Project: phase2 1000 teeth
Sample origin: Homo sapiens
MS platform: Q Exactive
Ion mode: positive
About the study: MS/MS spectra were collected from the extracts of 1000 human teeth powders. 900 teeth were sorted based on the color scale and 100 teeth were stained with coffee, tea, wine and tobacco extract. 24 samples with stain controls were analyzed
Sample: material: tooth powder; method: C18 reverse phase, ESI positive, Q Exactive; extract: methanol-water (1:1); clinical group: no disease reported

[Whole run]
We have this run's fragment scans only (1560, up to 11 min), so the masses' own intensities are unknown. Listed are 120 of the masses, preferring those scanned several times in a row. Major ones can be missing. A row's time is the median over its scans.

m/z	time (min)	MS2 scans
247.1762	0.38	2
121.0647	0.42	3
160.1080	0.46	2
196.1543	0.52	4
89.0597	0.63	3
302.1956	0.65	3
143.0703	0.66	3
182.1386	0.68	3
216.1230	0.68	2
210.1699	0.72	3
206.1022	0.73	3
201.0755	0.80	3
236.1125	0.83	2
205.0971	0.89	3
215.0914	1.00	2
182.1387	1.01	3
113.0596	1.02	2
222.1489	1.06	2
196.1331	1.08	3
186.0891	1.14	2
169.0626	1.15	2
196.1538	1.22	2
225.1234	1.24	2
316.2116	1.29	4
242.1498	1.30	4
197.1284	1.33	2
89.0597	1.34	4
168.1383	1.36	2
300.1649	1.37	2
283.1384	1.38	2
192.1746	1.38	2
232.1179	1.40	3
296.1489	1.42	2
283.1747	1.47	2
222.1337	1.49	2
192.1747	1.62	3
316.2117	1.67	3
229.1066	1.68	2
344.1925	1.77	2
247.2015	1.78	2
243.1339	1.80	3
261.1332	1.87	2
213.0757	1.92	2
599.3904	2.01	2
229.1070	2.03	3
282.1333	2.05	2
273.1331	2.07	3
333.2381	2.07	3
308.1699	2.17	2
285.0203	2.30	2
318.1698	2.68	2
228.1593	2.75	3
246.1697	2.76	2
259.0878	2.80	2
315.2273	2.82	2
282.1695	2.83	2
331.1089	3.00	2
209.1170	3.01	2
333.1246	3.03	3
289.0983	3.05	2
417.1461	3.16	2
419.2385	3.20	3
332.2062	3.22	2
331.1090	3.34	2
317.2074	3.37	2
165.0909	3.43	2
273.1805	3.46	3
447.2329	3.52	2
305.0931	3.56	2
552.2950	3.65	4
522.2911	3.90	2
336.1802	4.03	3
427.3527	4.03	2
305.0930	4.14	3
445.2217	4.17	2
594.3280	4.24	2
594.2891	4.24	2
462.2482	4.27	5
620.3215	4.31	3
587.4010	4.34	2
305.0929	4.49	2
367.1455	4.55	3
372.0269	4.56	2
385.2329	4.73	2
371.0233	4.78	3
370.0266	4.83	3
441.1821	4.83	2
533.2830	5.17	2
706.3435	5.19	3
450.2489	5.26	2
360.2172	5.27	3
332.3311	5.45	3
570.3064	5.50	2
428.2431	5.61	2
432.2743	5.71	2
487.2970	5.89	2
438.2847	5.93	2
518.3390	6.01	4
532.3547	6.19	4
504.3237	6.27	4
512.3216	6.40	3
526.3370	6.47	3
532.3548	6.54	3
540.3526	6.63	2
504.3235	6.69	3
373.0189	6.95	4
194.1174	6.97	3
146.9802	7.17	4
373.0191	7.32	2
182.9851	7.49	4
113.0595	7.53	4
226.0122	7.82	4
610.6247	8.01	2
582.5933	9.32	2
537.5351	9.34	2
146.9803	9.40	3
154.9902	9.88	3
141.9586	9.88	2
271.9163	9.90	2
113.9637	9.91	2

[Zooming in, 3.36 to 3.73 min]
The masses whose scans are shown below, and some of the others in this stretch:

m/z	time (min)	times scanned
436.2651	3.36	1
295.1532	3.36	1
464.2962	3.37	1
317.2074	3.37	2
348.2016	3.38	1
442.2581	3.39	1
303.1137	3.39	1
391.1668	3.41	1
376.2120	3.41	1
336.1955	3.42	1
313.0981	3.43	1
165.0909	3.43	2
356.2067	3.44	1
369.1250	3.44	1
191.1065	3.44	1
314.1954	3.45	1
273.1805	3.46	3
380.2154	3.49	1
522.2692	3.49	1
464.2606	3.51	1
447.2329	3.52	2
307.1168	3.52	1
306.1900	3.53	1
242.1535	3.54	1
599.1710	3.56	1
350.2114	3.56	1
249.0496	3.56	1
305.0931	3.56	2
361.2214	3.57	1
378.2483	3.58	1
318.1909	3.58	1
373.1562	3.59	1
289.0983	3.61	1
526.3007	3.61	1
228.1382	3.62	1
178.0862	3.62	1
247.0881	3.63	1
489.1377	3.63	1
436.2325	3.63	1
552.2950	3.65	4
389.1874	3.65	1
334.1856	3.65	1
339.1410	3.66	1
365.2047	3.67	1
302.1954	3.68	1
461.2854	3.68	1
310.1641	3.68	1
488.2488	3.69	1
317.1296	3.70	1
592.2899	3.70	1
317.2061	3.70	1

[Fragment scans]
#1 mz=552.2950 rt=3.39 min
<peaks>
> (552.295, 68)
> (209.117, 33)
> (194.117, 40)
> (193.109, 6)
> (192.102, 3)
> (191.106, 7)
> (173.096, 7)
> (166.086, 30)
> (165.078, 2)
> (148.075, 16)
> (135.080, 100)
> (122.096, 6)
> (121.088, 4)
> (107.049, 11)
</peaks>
Tentative composition C32H42NO7+. Confidence 0.61.
Fragment ions: m/z 552.295 precursor | m/z 209.117 C12H17O3+ | m/z 194.117 C11H16NO2+ | m/z 191.106 C12H15O2+ | m/z 173.096 C12H13O+ | m/z 166.086 C9H12NO2+ | m/z 148.075 C9H10NO+ | m/z 135.080 C9H11O+ | m/z 122.096 C8H12N+ | m/z 107.049 C7H7O+
Chance of each structure for C32H41NO7 [M+H]+: CCN(CC)c1ccc(C(=O)OCC(O)COc2ccc(C(C)(C)c3ccc(OCC(O)CO)cc3)cc2)cc1 (in silico): 0.12 | none of these: 0.88

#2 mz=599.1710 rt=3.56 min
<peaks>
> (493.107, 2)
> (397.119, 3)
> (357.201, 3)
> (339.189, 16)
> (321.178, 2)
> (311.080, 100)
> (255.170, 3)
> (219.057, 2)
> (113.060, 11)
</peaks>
By mass alone: 113.060 C6H9O2+. Tentative formulas, best first: C25H31N2O15+ 0.44. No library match.

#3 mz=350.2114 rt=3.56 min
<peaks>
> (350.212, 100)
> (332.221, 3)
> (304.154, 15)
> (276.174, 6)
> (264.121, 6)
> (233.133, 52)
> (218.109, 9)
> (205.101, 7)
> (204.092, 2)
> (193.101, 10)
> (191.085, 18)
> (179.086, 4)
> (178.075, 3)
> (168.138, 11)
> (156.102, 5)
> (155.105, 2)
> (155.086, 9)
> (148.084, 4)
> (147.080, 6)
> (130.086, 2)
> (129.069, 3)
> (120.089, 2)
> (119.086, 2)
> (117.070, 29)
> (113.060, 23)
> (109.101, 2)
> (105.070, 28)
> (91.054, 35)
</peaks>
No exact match. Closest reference: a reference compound, O=C(O)C1CCCN(CCC=C2c3ccccc3CCc3ccccc32)C1 ([M+H]+ 362.2115), shifted by -12.0000 (-C). Formula C23H27NO2, [M+H]+. Treat the relationship as a lead only.
Fragment ions: m/z 350.212 precursor | m/z 233.133 C18H17+ | m/z 218.109 C17H14+• | m/z 205.101 C16H13+ | m/z 193.101 C15H13+ | m/z 191.085 C15H11+ | m/z 179.086 C14H11+ | m/z 156.102 C8H14NO2+ | m/z 155.086 C12H11+ | m/z 130.086 C6H12NO2+ | m/z 129.069 C10H9+ | m/z 117.070 C9H9+ | m/z 105.070 C8H9+ | m/z 91.054 C7H7+

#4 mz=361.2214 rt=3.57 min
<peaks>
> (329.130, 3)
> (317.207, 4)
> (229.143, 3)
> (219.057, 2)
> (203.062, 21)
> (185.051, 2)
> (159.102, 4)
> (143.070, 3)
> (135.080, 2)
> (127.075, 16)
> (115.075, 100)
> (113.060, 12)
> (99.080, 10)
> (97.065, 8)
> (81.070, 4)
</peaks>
Tentative composition C18H33O7+. Another ion of the same compound would help confirm this. Confidence 0.83.
Fragment ions: m/z 127.075 C7H11O2+ | m/z 115.075 C6H11O2+ | m/z 113.060 C6H9O2+ | m/z 99.080 C6H11O+ | m/z 97.065 C6H9O+ | m/z 81.070 C6H9+

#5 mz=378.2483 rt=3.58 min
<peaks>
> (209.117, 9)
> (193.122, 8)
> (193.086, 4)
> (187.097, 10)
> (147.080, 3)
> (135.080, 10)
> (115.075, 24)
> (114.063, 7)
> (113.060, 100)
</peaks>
Tentative composition C18H36NO7+. Confidence 0.55.
Fragment ions: m/z 193.122 C12H17O2+ | m/z 193.086 C11H13O3+ | m/z 187.097 C9H15O4+ | m/z 135.080 C9H11O+ | m/z 115.075 C6H11O2+ | m/z 113.060 C6H9O2+

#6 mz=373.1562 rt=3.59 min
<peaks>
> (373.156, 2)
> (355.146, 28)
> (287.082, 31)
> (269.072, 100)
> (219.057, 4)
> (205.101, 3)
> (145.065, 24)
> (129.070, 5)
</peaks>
Precursor loses H2O to 355.146. Tentative formulas, best first: C22H26ClO3+ 0.61. Under C22H26ClO3+: assigned ions: 355.146 C22H24ClO2+, 287.082 C17H16ClO2+, 269.072 C17H14ClO+, 219.057 C13H12ClO+, 145.065 C10H9O+, 129.070 C10H9+. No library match.

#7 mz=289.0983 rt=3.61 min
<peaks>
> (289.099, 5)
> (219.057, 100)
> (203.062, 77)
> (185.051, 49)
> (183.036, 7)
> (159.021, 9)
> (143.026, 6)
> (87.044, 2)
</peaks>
Formula only (level 4): ion C16H18O3P+; adduct uncertain.
Fragment ions: m/z 289.099 precursor | m/z 159.021 C6H8O3P+

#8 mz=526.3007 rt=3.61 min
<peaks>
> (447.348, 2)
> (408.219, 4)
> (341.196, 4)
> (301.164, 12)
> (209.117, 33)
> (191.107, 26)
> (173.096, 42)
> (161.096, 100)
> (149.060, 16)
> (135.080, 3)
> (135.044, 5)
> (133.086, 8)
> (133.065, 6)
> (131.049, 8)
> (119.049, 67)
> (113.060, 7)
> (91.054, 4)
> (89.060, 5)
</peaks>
Tentative composition C27H44NO9+. Confidence 0.59.
Fragment ions: m/z 341.196 C18H29O6+ | m/z 301.164 C15H25O6+ | m/z 209.117 C12H17O3+ | m/z 191.107 C12H15O2+ | m/z 173.096 C12H13O+ | m/z 161.096 C11H13O+ | m/z 149.060 C9H9O2+ | m/z 135.044 C8H7O2+ | m/z 133.086 C6H13O3+ | m/z 133.065 C9H9O+ | m/z 131.049 C9H7O+ | m/z 119.049 C8H7O+ | m/z 113.060 C6H9O2+ | m/z 89.060 C4H9O2+

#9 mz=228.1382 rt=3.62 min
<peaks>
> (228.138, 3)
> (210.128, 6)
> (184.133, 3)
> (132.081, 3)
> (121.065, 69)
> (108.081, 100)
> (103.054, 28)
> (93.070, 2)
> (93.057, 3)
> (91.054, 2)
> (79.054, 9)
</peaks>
C15H18NO+; most likely C15H17NO as [M+H]+. No structure assigned. Confidence 0.72.
Fragment ions: m/z 228.138 precursor | m/z 210.128 C15H16N+ loss of H2O | m/z 121.065 C8H9O+ | m/z 108.081 C7H10N+ | m/z 103.054 C8H7+ | m/z 79.054 C6H7+

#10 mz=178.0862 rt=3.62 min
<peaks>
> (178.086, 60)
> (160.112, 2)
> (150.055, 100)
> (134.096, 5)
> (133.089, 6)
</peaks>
The ion is C10H12NO2+. Confidence 1.00.
Fragment ions: m/z 178.086 precursor | m/z 150.055 C8H8NO2+ loss of C2H4 | m/z 134.096 C9H12N+ loss of CO2

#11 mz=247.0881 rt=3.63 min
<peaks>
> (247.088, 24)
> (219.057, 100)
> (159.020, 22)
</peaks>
Tentatively ethyl diphenylphosphinate, CCOP(=O)(c1ccccc1)c1ccccc1 (C14H15O2P, [M+H]+). Confidence 0.54. Class: Benzene and substituted derivatives.
Fragment ions: m/z 247.088 precursor | m/z 219.057 C12H12O2P+ loss of C2H4
Chance of each structure for C14H15O2P [M+H]+: ethyl diphenylphosphinate, CCOP(=O)(c1ccccc1)c1ccccc1: 0.54 | none of these: 0.46

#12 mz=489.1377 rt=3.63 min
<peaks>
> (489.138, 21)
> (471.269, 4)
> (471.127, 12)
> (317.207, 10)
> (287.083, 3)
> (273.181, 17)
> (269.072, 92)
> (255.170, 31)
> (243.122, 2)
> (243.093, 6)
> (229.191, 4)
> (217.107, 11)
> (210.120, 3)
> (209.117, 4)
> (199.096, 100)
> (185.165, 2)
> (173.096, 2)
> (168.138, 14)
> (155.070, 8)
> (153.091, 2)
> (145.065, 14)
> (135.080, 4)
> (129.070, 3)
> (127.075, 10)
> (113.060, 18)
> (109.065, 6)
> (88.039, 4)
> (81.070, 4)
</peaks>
Precursor loses H2O to 471.127. By mass alone: 168.138 C10H18NO+, 155.070 C8H11O3+, 127.075 C7H11O2+, 113.060 C6H9O2+, 109.065 C7H9O+. No confident formula. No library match.

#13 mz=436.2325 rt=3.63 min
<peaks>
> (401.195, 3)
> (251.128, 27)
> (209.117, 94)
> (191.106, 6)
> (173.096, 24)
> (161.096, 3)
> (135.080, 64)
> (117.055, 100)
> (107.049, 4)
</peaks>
C23H34NO7+; most likely C23H30O7 as [M+NH4]+. No structure assigned. Confidence 1.00. Class: Benzene and substituted derivatives.
Fragment ions: m/z 251.128 C14H19O4+ | m/z 209.117 C12H17O3+ | m/z 191.106 C12H15O2+ | m/z 173.096 C12H13O+ | m/z 135.080 C9H11O+ | m/z 117.055 C5H9O3+
Chance of each structure for C23H30O7 [M+NH4]+: CC(=O)OCC(O)COc1ccc(C(C)(C)c2ccc(OCC(O)CO)cc2)cc1 (in silico): 0.20 | CC(=O)OC(CO)COc1ccc(C(C)(C)c2ccc(OCC(O)CO)cc2)cc1 (in silico): 0.04 | none of these: 0.76

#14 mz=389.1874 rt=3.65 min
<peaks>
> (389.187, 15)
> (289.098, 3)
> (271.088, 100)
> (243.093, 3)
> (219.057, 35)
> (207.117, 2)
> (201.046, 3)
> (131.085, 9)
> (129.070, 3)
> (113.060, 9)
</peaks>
By mass alone: 131.085 C10H11+, 113.060 C6H9O2+. Tentative formulas, best first: C22H30O4P+ 0.84. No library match.

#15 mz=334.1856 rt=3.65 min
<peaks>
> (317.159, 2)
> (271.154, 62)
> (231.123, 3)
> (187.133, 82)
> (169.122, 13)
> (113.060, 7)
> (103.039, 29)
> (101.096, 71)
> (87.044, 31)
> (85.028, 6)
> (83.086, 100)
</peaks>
Tentative composition C15H28NO7+. Confidence 0.73.
Fragment ions: m/z 271.154 C14H23O5+ loss of CH5NO2 | m/z 187.133 C10H19O3+ | m/z 169.122 C10H17O2+ | m/z 113.060 C6H9O2+ | m/z 103.039 C4H7O3+ | m/z 101.096 C6H13O+ | m/z 87.044 C4H7O2+ | m/z 85.028 C4H5O2+ | m/z 83.086 C6H11+

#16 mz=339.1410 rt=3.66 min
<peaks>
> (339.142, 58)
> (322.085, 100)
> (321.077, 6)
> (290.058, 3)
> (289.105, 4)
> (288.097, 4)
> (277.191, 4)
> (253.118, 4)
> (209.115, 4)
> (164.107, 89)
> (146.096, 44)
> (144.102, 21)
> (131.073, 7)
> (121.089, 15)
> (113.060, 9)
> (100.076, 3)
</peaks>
Tentative composition C15H24NaO7+. Another ion of the same compound would help confirm this. Some main peaks are unassigned, so the spectrum may be mixed.

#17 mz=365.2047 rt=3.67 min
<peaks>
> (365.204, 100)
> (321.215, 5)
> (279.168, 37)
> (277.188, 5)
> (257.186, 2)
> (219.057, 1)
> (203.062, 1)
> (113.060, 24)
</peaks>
Precursor loses CO2 to 321.215. By mass alone: 113.060 C6H9O2+. No confident formula. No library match.

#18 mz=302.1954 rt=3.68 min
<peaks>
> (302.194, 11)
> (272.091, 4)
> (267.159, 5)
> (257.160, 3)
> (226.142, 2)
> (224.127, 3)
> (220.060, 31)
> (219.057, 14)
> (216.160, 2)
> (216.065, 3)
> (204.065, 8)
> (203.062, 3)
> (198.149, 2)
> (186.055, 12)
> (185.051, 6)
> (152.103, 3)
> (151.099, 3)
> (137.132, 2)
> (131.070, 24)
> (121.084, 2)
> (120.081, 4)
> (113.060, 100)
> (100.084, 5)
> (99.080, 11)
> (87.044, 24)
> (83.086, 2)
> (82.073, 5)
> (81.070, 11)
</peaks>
Tentative composition C15H28NO5+. Confidence 0.85.
Fragment ions: m/z 302.194 precursor | m/z 267.159 C15H23O4+ loss of H2O + NH3 | m/z 131.070 C6H11O3+ | m/z 113.060 C6H9O2+ | m/z 99.080 C6H11O+ | m/z 87.044 C4H7O2+ | m/z 81.070 C6H9+

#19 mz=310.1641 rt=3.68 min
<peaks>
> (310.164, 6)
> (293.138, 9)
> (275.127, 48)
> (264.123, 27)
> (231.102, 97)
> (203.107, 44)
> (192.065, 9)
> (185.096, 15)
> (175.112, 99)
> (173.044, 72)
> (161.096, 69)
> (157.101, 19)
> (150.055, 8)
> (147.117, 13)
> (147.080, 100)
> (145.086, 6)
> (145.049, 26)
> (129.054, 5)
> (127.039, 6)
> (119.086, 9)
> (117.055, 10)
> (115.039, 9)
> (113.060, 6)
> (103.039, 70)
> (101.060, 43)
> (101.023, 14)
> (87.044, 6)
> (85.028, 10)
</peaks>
Tentative composition C16H24NO5+. Confidence 0.81.
Fragment ions: m/z 310.164 precursor | m/z 293.138 C16H21O5+ loss of NH3 | m/z 275.127 C16H19O4+ loss of H2O + NH3 | m/z 264.123 C14H18NO4+ loss of C2H6O | m/z 231.102 C14H15O3+ | m/z 203.107 C13H15O2+ | m/z 192.065 C10H10NO3+ | m/z 185.096 C13H13O+ | m/z 175.112 C12H15O+ | m/z 173.044 C7H9O5+ | m/z 161.096 C11H13O+ | m/z 157.101 C12H13+ | m/z 150.055 C8H8NO2+ | m/z 147.117 C11H15+ | m/z 147.080 C10H11O+ | m/z 145.086 C7H13O3+ | m/z 145.049 C6H9O4+ | m/z 129.054 C6H9O3+ | m/z 127.039 C6H7O3+ | m/z 119.086 C9H11+ | m/z 117.055 C5H9O3+ | m/z 115.039 C5H7O3+ | m/z 113.060 C6H9O2+ | m/z 103.039 C4H7O3+ | m/z 101.060 C5H9O2+ | m/z 101.023 C4H5O3+ | m/z 87.044 C4H7O2+ | m/z 85.028 C4H5O2+

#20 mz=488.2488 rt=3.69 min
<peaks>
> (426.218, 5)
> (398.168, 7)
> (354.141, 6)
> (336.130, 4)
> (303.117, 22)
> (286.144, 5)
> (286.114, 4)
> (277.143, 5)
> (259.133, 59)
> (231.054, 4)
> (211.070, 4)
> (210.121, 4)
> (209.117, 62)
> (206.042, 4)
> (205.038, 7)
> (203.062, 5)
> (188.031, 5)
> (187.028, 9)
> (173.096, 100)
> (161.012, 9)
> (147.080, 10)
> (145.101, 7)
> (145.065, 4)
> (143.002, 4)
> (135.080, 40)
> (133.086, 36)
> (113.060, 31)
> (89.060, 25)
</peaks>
By mass alone: 145.101 C11H13+, 135.080 C9H11O+, 133.086 C6H13O3+, 113.060 C6H9O2+, 89.060 C4H9O2+. No confident formula. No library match.

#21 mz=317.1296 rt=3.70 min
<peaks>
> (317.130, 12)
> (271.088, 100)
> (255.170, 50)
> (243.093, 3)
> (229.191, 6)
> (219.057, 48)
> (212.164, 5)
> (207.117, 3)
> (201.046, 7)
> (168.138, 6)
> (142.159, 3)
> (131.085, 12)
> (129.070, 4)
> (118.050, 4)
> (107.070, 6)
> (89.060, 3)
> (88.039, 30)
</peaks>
Precursor loses C2H6O to 271.088. By mass alone: 168.138 C10H18NO+, 131.085 C10H11+, 107.070 C4H11O3+, 88.039 C3H6NO2+. No confident formula. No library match.

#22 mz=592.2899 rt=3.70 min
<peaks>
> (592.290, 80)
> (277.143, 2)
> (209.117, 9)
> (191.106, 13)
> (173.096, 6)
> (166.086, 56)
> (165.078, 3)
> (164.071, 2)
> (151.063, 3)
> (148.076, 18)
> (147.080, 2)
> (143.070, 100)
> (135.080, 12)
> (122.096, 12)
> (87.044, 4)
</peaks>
Tentative formulas, best first: C34H42NO8+ 0.68. Under C34H42NO8+: assigned product ions: 209.117 C12H17O3+, 191.106 C12H15O2+, 173.096 C12H13O+, 166.086 C9H12NO2+, 148.076 C9H10NO+, 143.070 C7H11O3+, 135.080 C9H11O+, 122.096 C8H12N+. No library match.

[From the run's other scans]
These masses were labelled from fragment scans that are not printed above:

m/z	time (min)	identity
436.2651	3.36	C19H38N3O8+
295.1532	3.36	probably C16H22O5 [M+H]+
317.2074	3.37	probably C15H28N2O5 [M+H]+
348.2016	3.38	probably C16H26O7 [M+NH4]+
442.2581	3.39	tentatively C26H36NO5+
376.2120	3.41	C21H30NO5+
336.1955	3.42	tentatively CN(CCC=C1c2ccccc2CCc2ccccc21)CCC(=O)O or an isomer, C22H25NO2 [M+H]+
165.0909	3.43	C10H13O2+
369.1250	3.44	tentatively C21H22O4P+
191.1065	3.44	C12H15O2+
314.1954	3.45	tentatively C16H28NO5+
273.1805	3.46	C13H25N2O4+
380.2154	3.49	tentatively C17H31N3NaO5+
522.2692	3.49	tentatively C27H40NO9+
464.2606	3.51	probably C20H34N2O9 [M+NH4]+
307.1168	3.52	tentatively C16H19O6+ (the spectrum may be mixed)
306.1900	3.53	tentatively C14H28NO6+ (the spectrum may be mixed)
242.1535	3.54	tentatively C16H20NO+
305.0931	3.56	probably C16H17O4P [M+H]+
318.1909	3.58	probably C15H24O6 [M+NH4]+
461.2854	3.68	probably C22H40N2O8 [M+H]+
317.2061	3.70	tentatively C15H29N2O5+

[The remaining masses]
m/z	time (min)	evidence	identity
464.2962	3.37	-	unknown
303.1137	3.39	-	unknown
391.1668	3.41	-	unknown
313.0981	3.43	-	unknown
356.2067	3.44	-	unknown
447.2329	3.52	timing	probably [M+H]+ of the molecule that gives 464.2606 (C20H34N2O9)
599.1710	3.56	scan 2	unknown
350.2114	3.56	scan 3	probably C23H27NO2 [M+H]+
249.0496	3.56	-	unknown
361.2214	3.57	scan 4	tentatively C18H33O7+
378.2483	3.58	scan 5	tentatively C18H36NO7+
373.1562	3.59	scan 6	unknown
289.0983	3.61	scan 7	C16H18O3P+
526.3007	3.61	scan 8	tentatively C27H44NO9+
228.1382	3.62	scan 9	probably C15H17NO [M+H]+
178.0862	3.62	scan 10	C10H12NO2+
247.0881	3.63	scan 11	tentatively ethyl diphenylphosphinate, C14H15O2P [M+H]+, usually a lab contaminant
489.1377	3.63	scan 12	unknown
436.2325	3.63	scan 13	probably C23H30O7 [M+NH4]+
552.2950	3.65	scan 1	tentatively C32H42NO7+
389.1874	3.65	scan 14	unknown
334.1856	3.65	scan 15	tentatively C15H28NO7+
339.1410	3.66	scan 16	tentatively C15H24NaO7+ (the spectrum may be mixed)
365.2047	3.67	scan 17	unknown
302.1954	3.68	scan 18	tentatively C15H28NO5+
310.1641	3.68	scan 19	tentatively C16H24NO5+
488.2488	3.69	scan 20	unknown
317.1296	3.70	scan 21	unknown
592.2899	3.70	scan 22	unknown

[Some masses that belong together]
- At 3.51 min, 2 masses probably come from one molecule, C20H34N2O9: 464.2606 [M+NH4]+ and 447.2329 [M+H]+.